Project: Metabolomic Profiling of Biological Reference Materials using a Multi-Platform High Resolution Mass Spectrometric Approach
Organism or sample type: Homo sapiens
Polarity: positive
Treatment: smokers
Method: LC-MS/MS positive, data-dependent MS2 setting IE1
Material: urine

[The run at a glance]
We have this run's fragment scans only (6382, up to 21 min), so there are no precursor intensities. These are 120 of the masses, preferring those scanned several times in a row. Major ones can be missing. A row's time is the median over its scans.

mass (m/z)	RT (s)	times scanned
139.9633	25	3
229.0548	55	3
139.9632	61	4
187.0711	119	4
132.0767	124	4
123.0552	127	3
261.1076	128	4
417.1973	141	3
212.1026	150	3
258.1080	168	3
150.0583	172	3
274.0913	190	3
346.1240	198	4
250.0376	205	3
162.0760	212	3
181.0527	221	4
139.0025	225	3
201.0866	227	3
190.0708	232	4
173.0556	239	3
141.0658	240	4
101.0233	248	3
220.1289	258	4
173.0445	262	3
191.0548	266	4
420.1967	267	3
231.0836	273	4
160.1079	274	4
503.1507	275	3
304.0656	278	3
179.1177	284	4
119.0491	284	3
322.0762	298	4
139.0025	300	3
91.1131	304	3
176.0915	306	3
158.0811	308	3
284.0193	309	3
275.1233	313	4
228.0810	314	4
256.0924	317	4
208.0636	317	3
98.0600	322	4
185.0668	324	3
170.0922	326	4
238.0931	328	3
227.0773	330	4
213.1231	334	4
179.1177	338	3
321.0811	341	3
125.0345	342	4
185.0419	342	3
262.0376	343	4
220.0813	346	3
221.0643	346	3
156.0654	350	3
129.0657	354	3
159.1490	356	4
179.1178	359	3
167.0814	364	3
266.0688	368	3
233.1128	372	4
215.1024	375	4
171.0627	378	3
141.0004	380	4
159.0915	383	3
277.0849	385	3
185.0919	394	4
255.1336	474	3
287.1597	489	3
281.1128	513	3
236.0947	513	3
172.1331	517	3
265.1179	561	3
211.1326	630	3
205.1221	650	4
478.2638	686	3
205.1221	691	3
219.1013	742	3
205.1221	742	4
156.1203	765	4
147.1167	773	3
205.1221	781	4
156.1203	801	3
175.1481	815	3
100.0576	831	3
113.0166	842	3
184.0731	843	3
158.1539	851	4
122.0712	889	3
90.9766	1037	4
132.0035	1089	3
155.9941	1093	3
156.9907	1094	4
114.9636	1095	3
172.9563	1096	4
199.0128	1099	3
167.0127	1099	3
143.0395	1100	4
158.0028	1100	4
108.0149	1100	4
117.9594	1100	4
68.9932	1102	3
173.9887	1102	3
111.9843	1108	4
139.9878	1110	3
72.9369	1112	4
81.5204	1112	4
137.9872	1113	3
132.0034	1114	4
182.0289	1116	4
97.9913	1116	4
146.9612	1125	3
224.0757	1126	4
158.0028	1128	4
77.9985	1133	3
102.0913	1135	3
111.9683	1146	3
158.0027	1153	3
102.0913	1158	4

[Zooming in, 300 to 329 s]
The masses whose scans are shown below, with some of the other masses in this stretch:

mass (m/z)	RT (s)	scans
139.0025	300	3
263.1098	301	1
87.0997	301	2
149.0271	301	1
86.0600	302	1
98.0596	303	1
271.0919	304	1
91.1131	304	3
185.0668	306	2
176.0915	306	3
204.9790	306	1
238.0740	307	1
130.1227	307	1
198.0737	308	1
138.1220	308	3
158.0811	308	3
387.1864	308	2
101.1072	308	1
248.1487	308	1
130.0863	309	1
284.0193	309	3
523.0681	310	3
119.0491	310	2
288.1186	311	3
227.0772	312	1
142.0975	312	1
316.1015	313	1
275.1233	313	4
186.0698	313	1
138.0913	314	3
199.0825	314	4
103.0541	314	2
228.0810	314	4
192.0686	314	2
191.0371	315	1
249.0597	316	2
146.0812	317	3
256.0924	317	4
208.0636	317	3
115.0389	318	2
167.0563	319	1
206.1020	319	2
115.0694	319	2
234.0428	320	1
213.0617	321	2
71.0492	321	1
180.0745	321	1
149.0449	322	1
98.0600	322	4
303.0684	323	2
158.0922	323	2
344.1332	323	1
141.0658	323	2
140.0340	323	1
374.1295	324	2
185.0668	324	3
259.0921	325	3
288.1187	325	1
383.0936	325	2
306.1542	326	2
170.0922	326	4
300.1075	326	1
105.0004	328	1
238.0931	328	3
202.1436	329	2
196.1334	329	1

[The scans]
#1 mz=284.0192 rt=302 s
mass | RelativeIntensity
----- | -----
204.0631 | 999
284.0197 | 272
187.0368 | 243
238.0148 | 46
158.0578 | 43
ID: C9H11NNaO6S+; most likely C9H11NO6S as [M+Na]+. No structure assigned.
Chance of each structure for C9H11NO6S [M+Na]+: tyrosine O-sulfate, NC(Cc1ccc(OS(=O)(=O)O)cc1)C(=O)O: 0.21; N-sulfotyrosine, O=C(O)C(Cc1ccc(O)cc1)NS(=O)(=O)O: 0.05; other: 0.74
Annotated peaks: 158.0578 C8H9NNaO+ loss of CH2O5S; 187.0368 C9H8NaO3+ loss of H3NO3S; 204.0631 C9H11NNaO3+ loss of SO3; 238.0148 C8H9NNaO4S+ loss of CH2O2; 284.0197 C9H11NNaO6S+ precursor

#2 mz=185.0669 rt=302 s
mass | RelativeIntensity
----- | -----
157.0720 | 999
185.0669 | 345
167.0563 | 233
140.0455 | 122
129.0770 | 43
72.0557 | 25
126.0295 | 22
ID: The ion is C6H9N4O3+.
Annotated peaks: 129.0770 C4H9N4O+ loss of C2O2; 140.0455 C5H6N3O2+ loss of CH3NO; 157.0720 C5H9N4O2+ loss of CO; 167.0563 C6H7N4O2+ loss of H2O; 185.0669 C6H9N4O3+ precursor

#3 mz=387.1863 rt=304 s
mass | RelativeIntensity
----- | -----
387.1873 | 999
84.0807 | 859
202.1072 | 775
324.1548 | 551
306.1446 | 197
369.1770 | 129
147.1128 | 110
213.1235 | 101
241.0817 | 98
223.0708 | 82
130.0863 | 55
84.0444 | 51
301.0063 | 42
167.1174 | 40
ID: Ion formula probably C16H27N4O7+.
Annotated peaks: 84.0444 C4H6NO+; 84.0807 C5H10N+; 130.0863 C6H12NO2+; 147.1128 C6H15N2O2+; 167.1174 C9H15N2O+; 202.1072 C9H16NO4+ loss of C7H11N3O3; 213.1235 C10H17N2O3+ loss of C6H10N2O4; 223.0708 C10H11N2O4+ loss of C6H16N2O3; 241.0817 C10H13N2O5+ loss of C6H14N2O2; 306.1446 C15H20N3O4+; 324.1548 C15H22N3O5+ loss of CH5NO2; 369.1770 C16H25N4O6+ loss of H2O; 387.1873 C16H27N4O7+ precursor

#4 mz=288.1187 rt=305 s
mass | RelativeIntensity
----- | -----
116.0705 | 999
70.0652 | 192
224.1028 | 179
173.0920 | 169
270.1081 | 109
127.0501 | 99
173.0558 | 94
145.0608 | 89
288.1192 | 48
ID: C11H18N3O6+; most likely C11H17N3O6 as [M+H]+. No structure assigned.
Chance of each structure for C11H17N3O6 [M+H]+: Asp-Gly-Pro, NC(CC(=O)O)C(=O)NCC(=O)N1CCCC1C(=O)O: 0.27; NC(CC(=O)NCC(=O)N1CCCC1C(=O)O)C(=O)O (in silico): 0.09; other: 0.64
Annotated peaks: 70.0652 C4H8N+; 116.0705 C5H10NO2+ loss of C6H8N2O4; 127.0501 C5H7N2O2+ loss of C6H11NO4; 145.0608 C5H9N2O3+ loss of C6H9NO3; 173.0558 C6H9N2O4+ loss of C5H9NO2; 173.0920 C7H13N2O3+ loss of C4H5NO3; 224.1028 C10H14N3O3+ loss of CH2O2 + H2O; 270.1081 C11H16N3O5+ loss of H2O; 288.1192 C11H18N3O6+ precursor

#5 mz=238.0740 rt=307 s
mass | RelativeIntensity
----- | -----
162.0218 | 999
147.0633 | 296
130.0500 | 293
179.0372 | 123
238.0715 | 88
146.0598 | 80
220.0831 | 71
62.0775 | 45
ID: Ion formula probably C8H16NO5S+.
Chance of each structure for C8H15NO5S [M+H]+: 2-acetamido-3-(2,3-dihydroxypropylsulfanyl)propanoic acid, CC(=O)NC(CSCC(O)CO)C(=O)O: 0.08; 2-acetamido-3-(ethoxymethylsulfinyl)propanoic acid, CCOCS(=O)CC(NC(C)=O)C(=O)O: 0.04; CC(=O)NC(CS(=O)CCCO)C(=O)O (in silico): 0.04; other: 0.84
Annotated peaks: 130.0500 C5H8NO3+ loss of C3H8O2S; 162.0218 C5H8NO3S+ loss of C3H8O2; 179.0372 C6H11O4S+ loss of C2H5NO; 238.0715 C8H16NO5S+ precursor

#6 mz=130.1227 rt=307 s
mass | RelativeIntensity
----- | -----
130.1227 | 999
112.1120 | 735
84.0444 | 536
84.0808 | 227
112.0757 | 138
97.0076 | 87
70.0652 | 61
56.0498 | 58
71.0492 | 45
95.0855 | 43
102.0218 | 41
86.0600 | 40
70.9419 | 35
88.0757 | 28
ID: Ion formula probably C7H16NO+.
Annotated peaks: 56.0498 C3H6N+ loss of C4H10O; 70.0652 C4H8N+ loss of C3H8O; 71.0492 C4H7O+ loss of C3H9N; 84.0808 C5H10N+ loss of C2H6O; 86.0600 C4H8NO+ loss of C3H8; 95.0855 C7H11+ loss of H2O + NH3; 112.1120 C7H14N+ loss of H2O; 130.1227 C7H16NO+ precursor

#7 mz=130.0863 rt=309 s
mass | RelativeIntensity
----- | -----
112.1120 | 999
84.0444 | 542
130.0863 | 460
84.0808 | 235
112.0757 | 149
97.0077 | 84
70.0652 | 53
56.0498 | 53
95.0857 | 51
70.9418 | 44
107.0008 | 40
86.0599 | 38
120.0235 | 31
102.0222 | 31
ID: The ion is C6H12NO2+.

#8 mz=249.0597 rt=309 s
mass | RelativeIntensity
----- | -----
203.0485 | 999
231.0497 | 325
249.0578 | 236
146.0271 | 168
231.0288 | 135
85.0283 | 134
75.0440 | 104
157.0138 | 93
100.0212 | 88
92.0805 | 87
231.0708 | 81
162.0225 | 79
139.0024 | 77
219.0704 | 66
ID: The ion is C8H10N4NaO4+. This ion alone may not settle the call. Much of the strong signal is not assigned to this ion.

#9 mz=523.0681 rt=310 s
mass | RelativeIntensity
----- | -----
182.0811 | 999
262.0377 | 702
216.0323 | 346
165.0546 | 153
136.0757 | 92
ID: Appears at about the same time as scan 1, and the two masses fit one molecule, C9H11NO6S, as [M+Na]+ there and [2M+H]+ here. So this ion is probably C18H23N2O12S2+.
Annotated peaks: 136.0757 C8H10NO+; 165.0546 C9H9O3+; 182.0811 C9H12NO3+; 216.0323 C8H10NO4S+; 262.0377 C9H12NO6S+

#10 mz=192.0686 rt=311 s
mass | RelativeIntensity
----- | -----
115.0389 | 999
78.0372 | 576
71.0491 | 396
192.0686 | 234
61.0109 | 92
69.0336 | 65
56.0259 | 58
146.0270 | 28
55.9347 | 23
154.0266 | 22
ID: C7H14NO3S+; most likely C7H13NO3S as [M+H]+. No structure assigned.
Annotated peaks: 61.0109 C2H5S+ loss of C5H9NO3; 69.0336 C4H5O+ loss of C3H9NO2S; 71.0491 C4H7O+ loss of C3H7NO2S; 78.0372 C2H8NS+ loss of C5H6O3; 115.0389 C5H7O3+ loss of C2H7NS; 192.0686 C7H14NO3S+ precursor

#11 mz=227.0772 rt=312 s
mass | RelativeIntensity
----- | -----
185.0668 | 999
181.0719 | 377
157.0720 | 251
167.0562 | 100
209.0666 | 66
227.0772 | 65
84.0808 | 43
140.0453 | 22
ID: Likely 5-Acetylamino-6-formylamino-3-methyluracil, CC(=O)Nc1c(NC=O)[nH]c(=O)n(C)c1=O (C8H10N4O4, [M+H]+).
Chance of each structure for C8H10N4O4 [M+H]+: 5-Acetylamino-6-formylamino-3-methyluracil, CC(=O)Nc1c(NC=O)[nH]c(=O)n(C)c1=O: 0.79; other: 0.21
Annotated peaks: 84.0808 C5H10N+ loss of C3HN3O4; 157.0720 C5H9N4O2+ loss of C3H2O2; 167.0562 C6H7N4O2+ loss of C2H4O2; 181.0719 C7H9N4O2+ loss of CH2O2; 185.0668 C6H9N4O3+ loss of C2H2O; 209.0666 C8H9N4O3+ loss of H2O; 227.0772 C8H11N4O4+ precursor

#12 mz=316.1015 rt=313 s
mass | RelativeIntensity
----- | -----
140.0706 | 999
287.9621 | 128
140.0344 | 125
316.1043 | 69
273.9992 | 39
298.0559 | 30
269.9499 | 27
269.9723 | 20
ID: Tentative formulas, best first: C13H18NO8+ 0.23. Mass differences fit C6H8O6 to 140.0706. Low-mass fragments fit 140.0706 C7H10NO2+, 140.0344 C6H6NO3+.

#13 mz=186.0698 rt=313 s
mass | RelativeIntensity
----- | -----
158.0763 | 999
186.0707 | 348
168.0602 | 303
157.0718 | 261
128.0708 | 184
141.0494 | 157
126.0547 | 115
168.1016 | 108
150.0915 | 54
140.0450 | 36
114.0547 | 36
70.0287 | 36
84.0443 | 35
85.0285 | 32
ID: The ion is C6H9N4O3+. What was isolated is the M+1 isotope of that ion.

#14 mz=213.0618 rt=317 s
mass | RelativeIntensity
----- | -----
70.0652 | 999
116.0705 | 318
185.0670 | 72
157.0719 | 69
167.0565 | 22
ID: Low-mass fragments fit 116.0705 C5H10NO2+, 70.0652 C4H8N+. Possible markers: 70.0652 (proline immonium).

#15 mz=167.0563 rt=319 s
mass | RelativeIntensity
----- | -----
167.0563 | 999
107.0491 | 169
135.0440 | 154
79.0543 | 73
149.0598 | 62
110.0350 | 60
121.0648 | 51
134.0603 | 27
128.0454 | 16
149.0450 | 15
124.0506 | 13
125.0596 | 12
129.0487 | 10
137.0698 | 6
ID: The ion is C6H7N4O2+. This ion alone may not settle the call.

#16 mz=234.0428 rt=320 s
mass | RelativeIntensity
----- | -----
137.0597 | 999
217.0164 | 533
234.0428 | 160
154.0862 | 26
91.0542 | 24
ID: The ion is C8H12NO5S+.
Annotated peaks: 137.0597 C8H9O2+ loss of H3NO3S; 217.0164 C8H9O5S+ loss of NH3; 234.0428 C8H12NO5S+ precursor

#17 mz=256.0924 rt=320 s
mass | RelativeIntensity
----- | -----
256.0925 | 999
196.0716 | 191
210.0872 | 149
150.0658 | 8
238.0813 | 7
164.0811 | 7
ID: C10H14N3O5+; most likely C10H13N3O5 as [M+H]+. No structure assigned.
Annotated peaks: 150.0658 C7H8N3O+ loss of C3H6O4; 196.0716 C8H10N3O3+ loss of C2H4O2; 210.0872 C9H12N3O3+ loss of CH2O2; 256.0925 C10H14N3O5+ precursor

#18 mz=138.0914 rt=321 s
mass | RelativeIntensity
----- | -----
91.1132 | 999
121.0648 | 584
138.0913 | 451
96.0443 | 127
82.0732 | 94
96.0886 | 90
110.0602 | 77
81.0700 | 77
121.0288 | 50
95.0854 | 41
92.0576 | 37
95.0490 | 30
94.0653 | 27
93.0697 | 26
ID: The ion is C8H12NO+.

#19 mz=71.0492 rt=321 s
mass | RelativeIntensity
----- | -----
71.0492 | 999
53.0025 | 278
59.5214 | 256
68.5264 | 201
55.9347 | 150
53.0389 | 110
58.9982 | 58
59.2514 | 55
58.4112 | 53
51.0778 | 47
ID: Ion formula probably C4H7O+. A better scan would help confirm this.

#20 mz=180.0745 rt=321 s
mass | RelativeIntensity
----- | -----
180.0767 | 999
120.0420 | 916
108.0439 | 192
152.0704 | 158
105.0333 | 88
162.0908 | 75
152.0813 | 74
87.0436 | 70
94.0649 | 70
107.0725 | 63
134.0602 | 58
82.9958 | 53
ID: The ion is C6H11N3NaO2+. This ion alone may not settle the call.
Annotated peaks: 87.0436 C4H7O2+ loss of C2H4N3Na; 94.0649 C6H8N+ loss of H3N2NaO2; 108.0439 C6H6NO+; 120.0420 C5H7NNaO+ loss of CH4N2O

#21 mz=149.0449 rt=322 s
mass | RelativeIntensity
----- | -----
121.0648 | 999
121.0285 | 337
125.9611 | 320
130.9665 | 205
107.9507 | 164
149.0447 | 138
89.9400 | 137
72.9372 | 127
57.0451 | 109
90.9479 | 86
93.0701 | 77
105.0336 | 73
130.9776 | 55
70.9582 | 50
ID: Low-mass fragments fit 57.0451 C2H5N2+.

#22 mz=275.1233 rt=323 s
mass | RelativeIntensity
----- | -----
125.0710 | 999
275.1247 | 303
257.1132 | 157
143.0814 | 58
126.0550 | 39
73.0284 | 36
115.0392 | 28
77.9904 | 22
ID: C11H19N2O6+; most likely C11H18N2O6 as [M+H]+. No structure assigned.
Annotated peaks: 125.0710 C6H9N2O+ loss of C5H10O5; 143.0814 C6H11N2O2+ loss of C5H8O4; 257.1132 C11H17N2O5+ loss of H2O; 275.1247 C11H19N2O6+ precursor

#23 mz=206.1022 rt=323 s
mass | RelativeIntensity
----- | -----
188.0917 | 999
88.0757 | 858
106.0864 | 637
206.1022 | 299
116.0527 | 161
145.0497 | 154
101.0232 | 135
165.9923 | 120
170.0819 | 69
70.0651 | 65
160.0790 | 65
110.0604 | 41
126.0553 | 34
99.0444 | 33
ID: C8H16NO5+; most likely C8H15NO5 as [M+H]+. No structure assigned.
Chance of each structure for C8H15NO5 [M+H]+: 4-[bis(2-hydroxyethyl)amino]-4-oxobutanoic acid, O=C(O)CCC(=O)N(CCO)CCO: 0.31; O=C(O)CCC(=O)OCCNCCO (in silico): 0.06; other: 0.63
Annotated peaks: 70.0651 C4H8N+ loss of C4H8O5; 88.0757 C4H10NO+ loss of C4H6O4; 101.0232 C4H5O3+ loss of C4H11NO2; 106.0864 C4H12NO2+ loss of C4H4O3; 110.0604 C6H8NO+; 145.0497 C6H9O4+ loss of C2H7NO; 170.0819 C8H12NO3+ loss of 2 H2O; 188.0917 C8H14NO4+ loss of H2O; 206.1022 C8H16NO5+ precursor

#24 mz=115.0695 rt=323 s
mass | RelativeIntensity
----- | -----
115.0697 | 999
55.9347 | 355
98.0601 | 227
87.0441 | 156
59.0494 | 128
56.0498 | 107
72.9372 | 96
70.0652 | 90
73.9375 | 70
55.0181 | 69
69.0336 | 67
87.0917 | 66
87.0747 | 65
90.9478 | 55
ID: Mass differences fit CO to 87.0747.

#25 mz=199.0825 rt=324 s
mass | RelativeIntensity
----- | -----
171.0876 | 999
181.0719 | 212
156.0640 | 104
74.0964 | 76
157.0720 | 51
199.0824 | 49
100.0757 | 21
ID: C7H11N4O3+; most likely C7H10N4O3 as [M+H]+. No structure assigned. Likely class: Diazines.
Chance of each structure for C7H10N4O3 [M+H]+: 6-Amino-5-(N-methylformylamino)-1-methyluracil, CN(C=O)c1c(N)n(C)c(=O)[nH]c1=O: 0.10; CN(C=O)c1c(N)[nH]c(=O)n(C)c1=O: 0.06; 6-Amino-5-formamido-1,3-dimethyluracil, Cn1c(N)c(NC=O)c(=O)n(C)c1=O: 0.03; other: 0.81
Annotated peaks: 156.0640 C5H8N4O2+•; 157.0720 C5H9N4O2+ loss of C2H2O; 171.0876 C6H11N4O2+ loss of CO; 181.0719 C7H9N4O2+ loss of H2O; 199.0824 C7H11N4O3+ precursor

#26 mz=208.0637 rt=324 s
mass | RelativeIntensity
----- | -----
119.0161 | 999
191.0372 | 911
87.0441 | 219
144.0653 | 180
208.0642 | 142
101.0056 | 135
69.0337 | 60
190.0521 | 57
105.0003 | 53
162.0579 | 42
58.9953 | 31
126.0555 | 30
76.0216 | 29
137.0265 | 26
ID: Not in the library, but it fragments like Fudosteine (NC(CSCCCO)C(=O)O) offset by +27.9949 = +CO. 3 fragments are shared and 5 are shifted. So [M+H]+ of C7H13NO4S. Treat the relationship as a lead only.
Annotated peaks: 58.9953 C2H3S+ loss of C5H11NO4; 69.0337 C4H5O+ loss of C3H9NO3S; 87.0441 C4H7O2+ loss of C3H7NO2S; 101.0056 C4H5OS+ loss of C3H9NO3; 105.0003 C3H5O2S+ loss of C4H9NO2; 119.0161 C4H7O2S+ loss of C3H7NO2; 191.0372 C7H11O4S+ loss of NH3; 208.0642 C7H14NO4S+ precursor

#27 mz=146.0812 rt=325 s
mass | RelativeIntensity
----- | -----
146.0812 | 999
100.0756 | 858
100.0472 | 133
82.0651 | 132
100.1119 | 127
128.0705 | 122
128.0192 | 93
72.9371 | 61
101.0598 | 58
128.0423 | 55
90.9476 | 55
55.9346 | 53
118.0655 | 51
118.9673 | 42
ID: C6H12NO3+; most likely C6H11NO3 as [M+H]+. No structure assigned.
Chance of each structure for C6H11NO3 [M+H]+: O=C(O)C1CCC(O)CN1: 0.07; O=C(O)C1CC(O)CCN1: 0.05; other: 0.88
Annotated peaks: 82.0651 C5H8N+ loss of CH2O2 + H2O; 100.0756 C5H10NO+ loss of CH2O2; 101.0598 C5H9O2+ loss of CH3NO; 128.0705 C6H10NO2+ loss of H2O; 146.0812 C6H12NO3+ precursor

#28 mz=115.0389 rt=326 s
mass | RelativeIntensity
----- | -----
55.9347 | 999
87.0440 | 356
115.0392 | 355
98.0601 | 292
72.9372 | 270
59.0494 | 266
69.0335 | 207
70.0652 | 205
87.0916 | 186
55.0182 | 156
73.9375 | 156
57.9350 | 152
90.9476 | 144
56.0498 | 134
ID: Mass differences fit CO to 87.0440, CH2O2 to 69.0335, C2H4O2 to 55.0182. Low-mass fragments fit 87.0440 C4H7O2+, 69.0335 C4H5O+, 59.0494 C3H7O+, 55.0182 C3H3O+.

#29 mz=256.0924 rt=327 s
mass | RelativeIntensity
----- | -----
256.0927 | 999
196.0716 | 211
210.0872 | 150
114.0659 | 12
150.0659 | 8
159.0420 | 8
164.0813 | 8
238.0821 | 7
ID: C10H14N3O5+; most likely C10H13N3O5 as [M+H]+. No structure assigned.
Annotated peaks: 114.0659 C4H8N3O+ loss of C6H6O4; 196.0716 C8H10N3O3+ loss of C2H4O2; 210.0872 C9H12N3O3+ loss of CH2O2; 256.0927 C10H14N3O5+ precursor

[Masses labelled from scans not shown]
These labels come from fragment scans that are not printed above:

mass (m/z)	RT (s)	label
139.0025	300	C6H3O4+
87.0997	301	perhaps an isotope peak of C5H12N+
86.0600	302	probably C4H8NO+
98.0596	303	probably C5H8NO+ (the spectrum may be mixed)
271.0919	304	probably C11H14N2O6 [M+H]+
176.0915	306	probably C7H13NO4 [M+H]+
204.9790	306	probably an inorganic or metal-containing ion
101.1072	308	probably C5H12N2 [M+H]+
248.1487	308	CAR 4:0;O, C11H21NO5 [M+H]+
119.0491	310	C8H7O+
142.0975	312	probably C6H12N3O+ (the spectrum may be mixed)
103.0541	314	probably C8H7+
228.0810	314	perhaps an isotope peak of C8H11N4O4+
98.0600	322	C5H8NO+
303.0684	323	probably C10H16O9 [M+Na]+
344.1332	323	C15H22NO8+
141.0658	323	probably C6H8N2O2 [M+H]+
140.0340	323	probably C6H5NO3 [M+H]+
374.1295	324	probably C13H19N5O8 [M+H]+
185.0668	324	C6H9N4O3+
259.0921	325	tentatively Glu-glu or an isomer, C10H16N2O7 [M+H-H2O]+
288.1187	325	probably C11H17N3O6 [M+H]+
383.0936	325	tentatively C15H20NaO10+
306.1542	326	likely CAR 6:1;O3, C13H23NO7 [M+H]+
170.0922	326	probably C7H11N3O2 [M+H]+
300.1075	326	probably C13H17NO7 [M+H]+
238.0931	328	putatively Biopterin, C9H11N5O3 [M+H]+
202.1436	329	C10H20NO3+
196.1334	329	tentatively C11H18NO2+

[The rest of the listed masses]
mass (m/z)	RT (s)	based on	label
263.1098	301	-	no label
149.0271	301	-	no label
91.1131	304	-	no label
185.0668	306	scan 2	C6H9N4O3+
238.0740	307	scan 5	tentatively C8H16NO5S+
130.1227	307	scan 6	tentatively C7H16NO+
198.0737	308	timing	probably [M+Na]+ of the molecule that gives 176.0915 (C7H13NO4)
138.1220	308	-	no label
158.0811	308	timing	probably [M+H-H2O]+ of the molecule that gives 176.0915 (C7H13NO4)
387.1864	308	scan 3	tentatively C16H27N4O7+
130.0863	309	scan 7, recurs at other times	probably C6H12NO2+ (perhaps background, or a peak's tail)
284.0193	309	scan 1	probably C9H11NO6S [M+Na]+
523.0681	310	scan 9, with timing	probably [2M+H]+ of the molecule that gives 284.0193 (C9H11NO6S)
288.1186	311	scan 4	probably C11H17N3O6 [M+H]+
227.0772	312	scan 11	likely 5-Acetylamino-6-formylamino-3-methyluracil, C8H10N4O4 [M+H]+
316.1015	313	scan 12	no label
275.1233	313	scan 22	probably C11H18N2O6 [M+H]+
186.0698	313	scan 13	perhaps an isotope peak of C6H9N4O3+
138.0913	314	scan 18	probably C8H12NO+
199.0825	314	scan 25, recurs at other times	probably C7H10N4O3 [M+H]+ (perhaps background, or a peak's tail)
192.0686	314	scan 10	probably C7H13NO3S [M+H]+
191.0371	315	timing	probably [M+H-NH3]+ of the molecule that gives 208.0636 (C7H13NO4S)
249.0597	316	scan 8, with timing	probably [M+Na]+ of the molecule that gives 227.0772 (likely 5-Acetylamino-6-formylamino-3-methyluracil)
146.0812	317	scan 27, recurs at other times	probably C6H11NO3 [M+H]+ (perhaps background, or a peak's tail)
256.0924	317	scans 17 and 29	probably C10H13N3O5 [M+H]+
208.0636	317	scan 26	probably C7H13NO4S [M+H]+
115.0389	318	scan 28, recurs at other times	no label (perhaps background, or a peak's tail)
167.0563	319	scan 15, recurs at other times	probably C6H7N4O2+ (perhaps background, or a peak's tail)
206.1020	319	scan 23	probably C8H15NO5 [M+H]+
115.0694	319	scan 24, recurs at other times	no label (perhaps background, or a peak's tail)
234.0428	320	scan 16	C8H12NO5S+
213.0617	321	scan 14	no label
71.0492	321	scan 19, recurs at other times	tentatively C4H7O+ (perhaps background, or a peak's tail)
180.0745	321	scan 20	probably C6H11N3NaO2+
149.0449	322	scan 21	no label
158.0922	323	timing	probably [M+NH4]+ of the molecule that gives 141.0658 (C6H8N2O2)
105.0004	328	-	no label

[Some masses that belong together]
- At 306 s, 3 masses probably come from one molecule, C7H13NO4: 176.0915 [M+H]+, 198.0737 [M+Na]+ and 158.0811 [M+H-H2O]+.
- At 309 s, 2 masses probably come from one molecule, C9H11NO6S: 284.0193 [M+Na]+ and 523.0681 [2M+H]+.
- At 312 s, 2 masses probably come from one molecule, likely 5-Acetylamino-6-formylamino-3-methyluracil (C8H10N4O4): 227.0772 [M+H]+ and 249.0597 [M+Na]+.
- At 317 s, 2 masses probably come from one molecule, C7H13NO4S: 208.0636 [M+H]+ and 191.0371 [M+H-NH3]+.
- At 323 s, 2 masses probably come from one molecule, C6H8N2O2: 141.0658 [M+H]+ and 158.0922 [M+NH4]+.